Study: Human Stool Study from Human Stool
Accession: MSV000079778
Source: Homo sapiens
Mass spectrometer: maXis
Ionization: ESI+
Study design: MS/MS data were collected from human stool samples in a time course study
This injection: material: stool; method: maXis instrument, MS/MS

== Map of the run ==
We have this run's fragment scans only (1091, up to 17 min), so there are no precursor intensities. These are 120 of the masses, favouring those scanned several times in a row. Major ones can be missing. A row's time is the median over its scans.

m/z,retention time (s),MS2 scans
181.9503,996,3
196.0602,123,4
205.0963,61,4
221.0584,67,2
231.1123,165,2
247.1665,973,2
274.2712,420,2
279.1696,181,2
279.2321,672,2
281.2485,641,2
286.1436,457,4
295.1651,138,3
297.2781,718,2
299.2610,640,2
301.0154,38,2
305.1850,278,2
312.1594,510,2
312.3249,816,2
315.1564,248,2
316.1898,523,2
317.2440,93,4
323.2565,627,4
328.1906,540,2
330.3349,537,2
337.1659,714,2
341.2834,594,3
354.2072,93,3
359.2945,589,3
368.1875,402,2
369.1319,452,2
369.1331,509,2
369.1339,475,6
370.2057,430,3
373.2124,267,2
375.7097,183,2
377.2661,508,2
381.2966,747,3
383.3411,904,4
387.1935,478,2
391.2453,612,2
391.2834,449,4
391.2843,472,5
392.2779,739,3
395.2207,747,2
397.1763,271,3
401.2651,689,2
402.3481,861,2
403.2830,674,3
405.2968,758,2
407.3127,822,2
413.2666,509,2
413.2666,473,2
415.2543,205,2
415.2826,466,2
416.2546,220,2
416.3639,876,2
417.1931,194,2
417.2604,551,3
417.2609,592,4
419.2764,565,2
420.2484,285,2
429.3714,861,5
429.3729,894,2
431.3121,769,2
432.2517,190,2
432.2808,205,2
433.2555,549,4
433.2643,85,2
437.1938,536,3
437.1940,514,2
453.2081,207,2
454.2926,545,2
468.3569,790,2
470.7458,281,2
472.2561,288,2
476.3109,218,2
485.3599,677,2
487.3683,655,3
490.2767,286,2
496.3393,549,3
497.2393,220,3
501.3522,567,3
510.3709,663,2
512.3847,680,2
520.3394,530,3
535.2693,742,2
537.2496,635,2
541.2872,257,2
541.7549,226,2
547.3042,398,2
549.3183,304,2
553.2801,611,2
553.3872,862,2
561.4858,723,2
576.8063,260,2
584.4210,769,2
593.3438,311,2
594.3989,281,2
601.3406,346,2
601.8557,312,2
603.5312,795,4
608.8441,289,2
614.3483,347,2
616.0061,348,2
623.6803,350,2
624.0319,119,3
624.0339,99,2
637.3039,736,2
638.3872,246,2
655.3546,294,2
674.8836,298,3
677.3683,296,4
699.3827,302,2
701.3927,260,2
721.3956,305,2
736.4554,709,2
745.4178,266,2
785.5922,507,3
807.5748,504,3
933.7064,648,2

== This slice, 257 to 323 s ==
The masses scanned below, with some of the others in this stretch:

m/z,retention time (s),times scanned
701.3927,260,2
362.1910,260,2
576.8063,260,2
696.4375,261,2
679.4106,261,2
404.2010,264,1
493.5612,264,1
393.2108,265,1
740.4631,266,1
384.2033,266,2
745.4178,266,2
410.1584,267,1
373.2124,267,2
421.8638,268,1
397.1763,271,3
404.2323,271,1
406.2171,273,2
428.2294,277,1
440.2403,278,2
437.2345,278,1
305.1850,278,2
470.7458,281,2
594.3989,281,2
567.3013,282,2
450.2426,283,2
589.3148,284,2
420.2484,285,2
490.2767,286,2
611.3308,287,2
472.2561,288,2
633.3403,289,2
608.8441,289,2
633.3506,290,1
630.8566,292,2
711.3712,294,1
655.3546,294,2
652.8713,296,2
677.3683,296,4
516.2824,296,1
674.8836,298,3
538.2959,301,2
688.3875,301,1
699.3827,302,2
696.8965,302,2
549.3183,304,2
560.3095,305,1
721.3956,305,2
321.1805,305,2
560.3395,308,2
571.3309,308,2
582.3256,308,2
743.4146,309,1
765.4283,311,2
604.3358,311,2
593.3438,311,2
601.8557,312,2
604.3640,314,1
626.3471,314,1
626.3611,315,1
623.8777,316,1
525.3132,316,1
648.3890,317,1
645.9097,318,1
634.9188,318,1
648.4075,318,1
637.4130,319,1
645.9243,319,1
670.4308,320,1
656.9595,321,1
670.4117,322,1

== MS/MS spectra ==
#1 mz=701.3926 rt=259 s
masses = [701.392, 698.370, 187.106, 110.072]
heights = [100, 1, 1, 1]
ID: The ion is C30H62NaO16+. Another ion of the same compound would help confirm this.

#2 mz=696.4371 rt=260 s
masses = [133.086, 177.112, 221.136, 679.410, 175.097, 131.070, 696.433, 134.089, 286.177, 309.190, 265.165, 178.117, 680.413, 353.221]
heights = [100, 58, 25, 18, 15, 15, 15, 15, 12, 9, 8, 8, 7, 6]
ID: Losses from the precursor: NH3 to 679.410. Peaks explained: 679.410 C30H63O16+, 309.190 C14H29O7+, 177.112 C8H17O4+, 175.097 C8H15O4+, 133.086 C6H13O3+, 131.070 C6H11O3+. [M+NH4]+ of C30H62O16; best candidate, uncertain: HO-PEG15-OH, OCCOCCOCCOCCOCCOCCOCCOCCOCCOCCOCCOCCOCCOCCOCCO. Confidence 0.66.
Candidates for C30H62O16 [M+NH4]+, with the chance of each: 0.66 HO-PEG15-OH, OCCOCCOCCOCCOCCOCCOCCOCCOCCOCCOCCOCCOCCOCCOCCO; 0.34 something else

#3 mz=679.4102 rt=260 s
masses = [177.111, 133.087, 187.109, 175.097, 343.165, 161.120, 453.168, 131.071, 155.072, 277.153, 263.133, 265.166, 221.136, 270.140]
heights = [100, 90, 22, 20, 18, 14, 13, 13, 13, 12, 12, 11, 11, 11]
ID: Appears at about the same time as scan 2, and together they fit one molecule, C30H62O16, as [M+NH4]+ there and [M+H]+ here. Peaks explained: 177.111 C8H17O4+, 175.097 C8H15O4+, 133.087 C6H13O3+, 131.071 C6H11O3+. Likely HO-PEG15-OH, OCCOCCOCCOCCOCCOCCOCCOCCOCCOCCOCCOCCOCCOCCOCCO (C30H62O16, [M+H]+). Confidence 0.85.
Candidates for C30H62O16 [M+H]+, with the chance of each: 0.85 HO-PEG15-OH, OCCOCCOCCOCCOCCOCCOCCOCCOCCOCCOCCOCCOCCOCCOCCO; 0.15 something else

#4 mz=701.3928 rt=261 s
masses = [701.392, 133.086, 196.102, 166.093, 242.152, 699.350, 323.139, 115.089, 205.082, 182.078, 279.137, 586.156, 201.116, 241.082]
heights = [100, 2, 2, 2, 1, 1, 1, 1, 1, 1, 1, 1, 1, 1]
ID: Comes out with scan 3, and the two masses fit one molecule, C30H62O16, as [M+H]+ there and [M+Na]+ here. That would make the ion C30H62NaO16+.

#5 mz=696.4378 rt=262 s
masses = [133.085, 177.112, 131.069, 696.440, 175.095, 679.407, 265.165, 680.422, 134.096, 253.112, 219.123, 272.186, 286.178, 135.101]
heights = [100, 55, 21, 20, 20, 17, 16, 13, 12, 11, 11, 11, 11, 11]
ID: Comes out with scan 3, and the two masses fit one molecule, C30H62O16, as [M+H]+ there and [M+NH4]+ here. Fragment formulas: 177.112 C8H17O4+, 133.085 C6H13O3+. Likely HO-PEG15-OH, OCCOCCOCCOCCOCCOCCOCCOCCOCCOCCOCCOCCOCCOCCOCCO (C30H62O16, [M+NH4]+). Confidence 0.85. Likely class: Organooxygen compounds.
Candidates for C30H62O16 [M+NH4]+, with the chance of each: 0.85 HO-PEG15-OH, OCCOCCOCCOCCOCCOCCOCCOCCOCCOCCOCCOCCOCCOCCOCCO; 0.15 something else

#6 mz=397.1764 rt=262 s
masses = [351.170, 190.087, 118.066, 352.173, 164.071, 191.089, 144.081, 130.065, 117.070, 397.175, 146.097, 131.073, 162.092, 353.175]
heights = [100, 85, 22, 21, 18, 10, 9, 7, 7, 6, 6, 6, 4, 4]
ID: Neutral losses: CH2O2 (formic acid (or H2O + CO)) to 351.170. [M+H]+, C22H24N2O5, O=C(O)CN1C(=O)C(NC(CCc2ccccc2)C(=O)O)CCc2ccccc21, Benazeprilat [level 2]

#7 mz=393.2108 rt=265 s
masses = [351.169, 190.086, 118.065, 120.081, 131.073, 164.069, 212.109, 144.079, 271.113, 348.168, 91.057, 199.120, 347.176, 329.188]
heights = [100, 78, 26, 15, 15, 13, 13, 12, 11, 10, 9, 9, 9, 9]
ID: Low-mass fragments fit 120.081 C8H10N+, 118.065 C8H8N+. Formula: undetermined. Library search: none.

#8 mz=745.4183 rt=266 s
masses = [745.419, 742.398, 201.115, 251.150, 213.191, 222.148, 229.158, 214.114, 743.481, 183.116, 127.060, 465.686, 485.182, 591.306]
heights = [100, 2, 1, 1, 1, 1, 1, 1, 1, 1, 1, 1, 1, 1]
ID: Ion formula probably C32H66NaO17+. A better scan would help confirm this.

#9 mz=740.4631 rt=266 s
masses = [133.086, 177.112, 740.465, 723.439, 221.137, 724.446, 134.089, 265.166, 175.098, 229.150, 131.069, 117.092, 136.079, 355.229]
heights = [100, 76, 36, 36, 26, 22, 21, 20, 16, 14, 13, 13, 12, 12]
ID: Losses from the precursor: NH3 to 723.439. Assigned product ions: 723.439 C32H67O17+, 265.166 C12H25O6+, 221.137 C10H21O5+, 177.112 C8H17O4+, 175.098 C8H15O4+, 133.086 C6H13O3+. Tentatively HO-PEG16-OH, OCCOCCOCCOCCOCCOCCOCCOCCOCCOCCOCCOCCOCCOCCOCCOCCO or a related isomer (C32H66O17, [M+NH4]+). Confidence 0.69.
Candidates for C32H66O17 [M+NH4]+, with the chance of each: 0.45 HO-PEG16-OH, OCCOCCOCCOCCOCCOCCOCCOCCOCCOCCOCCOCCOCCOCCOCCOCCO; 0.05 CCOC(O)COCCOCCOCCOCCOCCOCCOCCOCCOCCOCCOCCOCCOCCOCCO; 0.50 something else

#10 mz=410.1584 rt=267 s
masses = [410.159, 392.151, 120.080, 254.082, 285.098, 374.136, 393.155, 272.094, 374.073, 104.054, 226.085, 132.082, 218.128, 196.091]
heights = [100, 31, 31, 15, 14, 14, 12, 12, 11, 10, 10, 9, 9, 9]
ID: Losses from the precursor: H2O to 392.151, 2 H2O to 374.136. Ion formula probably C23H24NO6+. Confidence 0.56.

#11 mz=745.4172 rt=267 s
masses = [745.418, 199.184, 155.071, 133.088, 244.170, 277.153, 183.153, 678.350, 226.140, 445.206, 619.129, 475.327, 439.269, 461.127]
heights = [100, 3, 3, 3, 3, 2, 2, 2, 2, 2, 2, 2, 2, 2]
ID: Comes out with scan 9, and together they fit one molecule, C32H66O17, as [M+NH4]+ there and [M+Na]+ here. That would make the ion C32H66NaO17+.

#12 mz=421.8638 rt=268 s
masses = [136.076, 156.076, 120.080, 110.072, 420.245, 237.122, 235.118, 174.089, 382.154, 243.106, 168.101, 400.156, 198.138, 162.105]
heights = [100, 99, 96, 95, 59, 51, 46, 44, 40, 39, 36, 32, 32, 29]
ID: Low-mass fragments fit 136.076 C8H10NO+, 120.080 C8H10N+. Formula: undetermined. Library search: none.

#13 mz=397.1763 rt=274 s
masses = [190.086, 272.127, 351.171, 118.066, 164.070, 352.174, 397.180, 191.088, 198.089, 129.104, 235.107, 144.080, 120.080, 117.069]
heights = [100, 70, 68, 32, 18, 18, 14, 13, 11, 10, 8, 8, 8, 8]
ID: Losses from the precursor: CH2O2 to 351.171. Assigned product ions: 272.127 C16H18NO3+, 190.086 C11H12NO2+. [M+H]+ of C22H24N2O5; probably Benazeprilat, O=C(O)CN1C(=O)C(NC(CCc2ccccc2)C(=O)O)CCc2ccccc21 or a near isomer. Confidence 0.81. Likely class: Carboxylic acids and derivatives.

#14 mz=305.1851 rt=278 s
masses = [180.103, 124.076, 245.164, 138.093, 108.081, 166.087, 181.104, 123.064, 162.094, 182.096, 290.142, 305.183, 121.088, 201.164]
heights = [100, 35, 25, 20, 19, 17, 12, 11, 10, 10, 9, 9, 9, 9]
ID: Losses from the precursor: C2H4O2 to 245.164. Ion C17H25N2O3+, likely [M+H]+ of C17H24N2O3; structure open. A better scan would help confirm this. Confidence 0.74.

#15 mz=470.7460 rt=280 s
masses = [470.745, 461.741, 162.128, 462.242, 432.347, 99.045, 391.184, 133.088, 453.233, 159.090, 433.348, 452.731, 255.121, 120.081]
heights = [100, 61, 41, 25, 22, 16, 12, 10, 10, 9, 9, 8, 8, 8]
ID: Low-mass fragments fit 162.128 C11H16N+, 120.081 C8H10N+. Formula: undetermined. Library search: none.

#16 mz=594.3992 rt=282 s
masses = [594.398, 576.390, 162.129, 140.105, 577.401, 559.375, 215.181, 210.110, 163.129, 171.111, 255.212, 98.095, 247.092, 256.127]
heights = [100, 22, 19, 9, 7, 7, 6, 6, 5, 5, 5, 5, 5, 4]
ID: Losses from the precursor: H2O to 576.390. Ion formula probably C33H56NO8+. A better scan would help confirm this.

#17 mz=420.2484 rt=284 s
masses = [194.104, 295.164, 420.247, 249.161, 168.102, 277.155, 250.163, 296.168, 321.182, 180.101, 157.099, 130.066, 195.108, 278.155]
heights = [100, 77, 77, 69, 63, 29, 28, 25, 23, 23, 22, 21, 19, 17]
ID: Assigned product ions: 295.164 C15H23N2O4+, 277.155 C15H21N2O3+, 249.161 C14H21N2O2+, 168.102 C9H14NO2+. Ion formula probably C22H34N3O5+. Confidence 0.75.

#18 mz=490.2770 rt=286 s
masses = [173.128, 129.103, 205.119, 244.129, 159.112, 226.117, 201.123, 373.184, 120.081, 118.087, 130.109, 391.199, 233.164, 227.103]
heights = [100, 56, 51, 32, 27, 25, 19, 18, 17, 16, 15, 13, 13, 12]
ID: Ion formula probably C22H40N3O9+. This spectrum alone may not be enough to confirm it. Confidence 0.60.

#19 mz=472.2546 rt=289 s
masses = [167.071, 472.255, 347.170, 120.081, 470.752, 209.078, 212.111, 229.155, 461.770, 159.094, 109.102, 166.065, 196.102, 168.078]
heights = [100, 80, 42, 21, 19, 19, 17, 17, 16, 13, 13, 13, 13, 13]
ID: Low-mass fragments fit 120.081 C8H10N+, 109.102 C8H13+. Formula: undetermined. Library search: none.

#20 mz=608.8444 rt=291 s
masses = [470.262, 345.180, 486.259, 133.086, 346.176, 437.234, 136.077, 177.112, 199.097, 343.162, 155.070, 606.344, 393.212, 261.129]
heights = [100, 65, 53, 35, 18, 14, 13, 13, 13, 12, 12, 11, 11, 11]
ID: Formula: undetermined. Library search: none.

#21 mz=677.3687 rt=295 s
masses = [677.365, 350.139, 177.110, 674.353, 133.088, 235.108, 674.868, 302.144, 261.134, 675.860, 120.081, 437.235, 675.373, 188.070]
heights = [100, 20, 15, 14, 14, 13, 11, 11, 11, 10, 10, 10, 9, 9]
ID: C39H46FN8O2+ fits the precursor's mass; [M+H]+ of C39H45FN8O2. Structure not assigned.

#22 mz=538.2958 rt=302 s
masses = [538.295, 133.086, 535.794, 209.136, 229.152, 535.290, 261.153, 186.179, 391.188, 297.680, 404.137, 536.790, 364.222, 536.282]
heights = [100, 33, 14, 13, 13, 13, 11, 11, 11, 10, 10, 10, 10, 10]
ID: Formula: undetermined. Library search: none.

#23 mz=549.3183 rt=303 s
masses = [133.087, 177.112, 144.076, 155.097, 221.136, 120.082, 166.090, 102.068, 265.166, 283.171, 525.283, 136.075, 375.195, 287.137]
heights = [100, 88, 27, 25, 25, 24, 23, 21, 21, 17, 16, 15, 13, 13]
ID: Low-mass fragments fit 120.082 C8H10N+. Formula: undetermined. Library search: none.

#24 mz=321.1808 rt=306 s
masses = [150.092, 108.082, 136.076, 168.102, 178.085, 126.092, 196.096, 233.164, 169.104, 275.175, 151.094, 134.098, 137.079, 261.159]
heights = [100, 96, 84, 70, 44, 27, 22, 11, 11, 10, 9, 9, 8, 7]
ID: Assigned product ions: 178.085 C10H12NO2+, 168.102 C9H14NO2+, 150.092 C9H12NO+, 136.076 C8H10NO+, 126.092 C7H12NO+, 108.082 C7H10N+. Ion C17H25N2O4+, likely [M+H]+ of C17H24N2O4; structure open. Confidence 0.89.

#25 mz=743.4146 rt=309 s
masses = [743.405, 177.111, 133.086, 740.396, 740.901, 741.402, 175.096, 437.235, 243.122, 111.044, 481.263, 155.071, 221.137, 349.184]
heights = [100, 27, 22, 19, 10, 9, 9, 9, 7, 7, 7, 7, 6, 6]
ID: Candidate ion formulas, none certain: C45H59O9+, score 0.11. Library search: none.

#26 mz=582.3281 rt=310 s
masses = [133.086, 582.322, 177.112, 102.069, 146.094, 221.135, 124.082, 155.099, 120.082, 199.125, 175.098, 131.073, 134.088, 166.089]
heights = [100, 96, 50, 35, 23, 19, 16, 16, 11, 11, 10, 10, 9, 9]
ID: Low-mass fragments fit 120.082 C8H10N+. Formula: undetermined. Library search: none.

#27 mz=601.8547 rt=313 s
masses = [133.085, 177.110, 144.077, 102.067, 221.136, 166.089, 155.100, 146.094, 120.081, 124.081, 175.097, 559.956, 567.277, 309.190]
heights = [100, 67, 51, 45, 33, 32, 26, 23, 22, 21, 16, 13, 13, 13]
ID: Low-mass fragments fit 120.081 C8H10N+. Formula: undetermined. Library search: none.

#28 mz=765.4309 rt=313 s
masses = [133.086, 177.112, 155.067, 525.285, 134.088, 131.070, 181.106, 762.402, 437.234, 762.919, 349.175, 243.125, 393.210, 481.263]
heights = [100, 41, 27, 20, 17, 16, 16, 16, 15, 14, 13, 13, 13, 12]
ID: Ion formula probably C37H65O16+. A better scan would help confirm this. Confidence 0.74.
Candidates for C37H64O16 [M+H]+, with the chance of each: 0.10 O=C(O)CCCCC(=O)OCCOCCOCCOCCOCCOCCOCCOCCOCCOCCOCCOCCOCc1ccccc1; 0.90 something else

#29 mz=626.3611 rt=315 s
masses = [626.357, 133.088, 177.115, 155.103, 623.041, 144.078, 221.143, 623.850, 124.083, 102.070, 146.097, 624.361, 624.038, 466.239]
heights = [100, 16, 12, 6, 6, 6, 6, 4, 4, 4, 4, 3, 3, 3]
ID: Ion formula probably C34H49N4O7+. What was isolated is the M+1 isotope of that ion. Confidence 0.64.

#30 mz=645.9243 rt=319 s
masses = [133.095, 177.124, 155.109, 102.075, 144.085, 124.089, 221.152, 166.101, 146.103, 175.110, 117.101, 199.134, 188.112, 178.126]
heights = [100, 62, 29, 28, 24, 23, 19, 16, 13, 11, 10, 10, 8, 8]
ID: Low-mass fragments fit 117.101 C5H13N2O+. Formula: undetermined. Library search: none.

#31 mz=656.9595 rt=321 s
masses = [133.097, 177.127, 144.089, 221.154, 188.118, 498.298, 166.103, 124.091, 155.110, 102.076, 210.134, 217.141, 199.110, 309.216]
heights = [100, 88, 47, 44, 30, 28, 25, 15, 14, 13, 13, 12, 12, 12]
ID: Formula: undetermined. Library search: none.

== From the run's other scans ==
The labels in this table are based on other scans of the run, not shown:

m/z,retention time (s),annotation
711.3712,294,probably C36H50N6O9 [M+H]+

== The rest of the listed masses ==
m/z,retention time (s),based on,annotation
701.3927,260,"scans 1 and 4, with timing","probably [M+Na]+ of the molecule that gives 679.4106 (likely HO-PEG15-OH), usually a lab contaminant"
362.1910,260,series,"probably a PEG-type polymer or detergent, in a series with steps of C2H4O"
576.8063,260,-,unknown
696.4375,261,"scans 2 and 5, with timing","probably [M+NH4]+ of the molecule that gives 679.4106 (likely HO-PEG15-OH), usually a lab contaminant"
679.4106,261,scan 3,"likely HO-PEG15-OH, C30H62O16 [M+H]+, usually a lab contaminant"
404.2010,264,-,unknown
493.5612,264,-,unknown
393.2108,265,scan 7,unknown
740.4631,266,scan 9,"tentatively HO-PEG16-OH or an isomer, C32H66O17 [M+NH4]+, usually a lab contaminant"
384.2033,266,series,"probably a PEG-type polymer or detergent, in a series with steps of C2H4O"
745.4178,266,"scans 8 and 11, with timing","probably [M+Na]+ of the molecule that gives 740.4631 (tentatively HO-PEG16-OH or an isomer), usually a lab contaminant"
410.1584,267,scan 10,tentatively C23H24NO6+
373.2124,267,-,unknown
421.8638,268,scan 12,unknown
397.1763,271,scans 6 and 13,"putatively Benazeprilat, C22H24N2O5 [M+H]+"
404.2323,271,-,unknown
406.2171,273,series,"probably a PEG-type polymer or detergent, in a series with steps of C2H4O"
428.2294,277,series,"probably a PEG-type polymer or detergent, in a series with steps of C2H4O"
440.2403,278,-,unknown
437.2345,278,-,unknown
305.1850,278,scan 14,probably C17H24N2O3 [M+H]+
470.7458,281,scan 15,unknown
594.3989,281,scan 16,tentatively C33H56NO8+
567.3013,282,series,"probably a PEG-type polymer or detergent, in a series with steps of C2H4O"
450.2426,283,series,"probably a PEG-type polymer or detergent, in a series with steps of C2H4O"
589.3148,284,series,"probably a PEG-type polymer or detergent, in a series with steps of C2H4O"
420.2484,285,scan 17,tentatively C22H34N3O5+
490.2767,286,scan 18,tentatively C22H40N3O9+
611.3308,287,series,"probably a PEG-type polymer or detergent, in a series with steps of C2H4O"
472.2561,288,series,"probably a PEG-type polymer or detergent, in a series with steps of C2H4O"
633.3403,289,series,"probably a PEG-type polymer or detergent, in a series with steps of C2H4O"
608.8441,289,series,"probably a PEG-type polymer or detergent, in a series with steps of C2H4O"
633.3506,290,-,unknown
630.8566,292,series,"probably a PEG-type polymer or detergent, in a series with steps of C2H4O"
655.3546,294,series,"probably a PEG-type polymer or detergent, in a series with steps of C2H4O"
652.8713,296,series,"probably a PEG-type polymer or detergent, in a series with steps of C2H4O"
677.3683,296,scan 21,probably C39H45FN8O2 [M+H]+
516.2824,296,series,"probably a PEG-type polymer or detergent, in a series with steps of C2H4O"
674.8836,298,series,"probably a PEG-type polymer or detergent, in a series with steps of C2H4O"
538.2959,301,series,"probably a PEG-type polymer or detergent, in a series with steps of C2H4O"
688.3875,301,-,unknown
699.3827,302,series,"probably a PEG-type polymer or detergent, in a series with steps of C2H4O"
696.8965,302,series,"probably a PEG-type polymer or detergent, in a series with steps of C2H4O"
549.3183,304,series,"probably a PEG-type polymer or detergent, in a series with steps of C2H4O"
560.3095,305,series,"probably a PEG-type polymer or detergent, in a series with steps of C2H4O"
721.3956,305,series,"probably a PEG-type polymer or detergent, in a series with steps of C2H4O"
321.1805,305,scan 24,probably C17H24N2O4 [M+H]+
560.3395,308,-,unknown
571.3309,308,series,"probably a PEG-type polymer or detergent, in a series with steps of C2H4O"
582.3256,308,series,"probably a PEG-type polymer or detergent, in a series with steps of C2H4O"
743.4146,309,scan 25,unknown
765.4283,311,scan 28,tentatively C37H65O16+
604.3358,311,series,"probably a PEG-type polymer or detergent, in a series with steps of C2H4O"
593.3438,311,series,"probably a PEG-type polymer or detergent, in a series with steps of C2H4O"
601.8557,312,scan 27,unknown
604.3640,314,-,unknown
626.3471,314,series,"probably a PEG-type polymer or detergent, in a series with steps of C2H4O"
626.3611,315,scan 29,perhaps an isotope peak of C34H49N4O7+
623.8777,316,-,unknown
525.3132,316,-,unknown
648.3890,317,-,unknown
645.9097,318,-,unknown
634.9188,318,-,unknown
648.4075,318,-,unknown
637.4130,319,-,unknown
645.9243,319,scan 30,unknown
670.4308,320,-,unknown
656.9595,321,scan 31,unknown
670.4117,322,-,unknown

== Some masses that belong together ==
- At 261 s, 3 masses probably come from one molecule, likely HO-PEG15-OH (C30H62O16), usually a lab contaminant: 679.4106 [M+H]+, 701.3927 [M+Na]+ and 696.4375 [M+NH4]+.
- At 266 s, 2 masses probably come from one molecule, tentatively HO-PEG16-OH or an isomer (C32H66O17), usually a lab contaminant: 740.4631 [M+NH4]+ and 745.4178 [M+Na]+.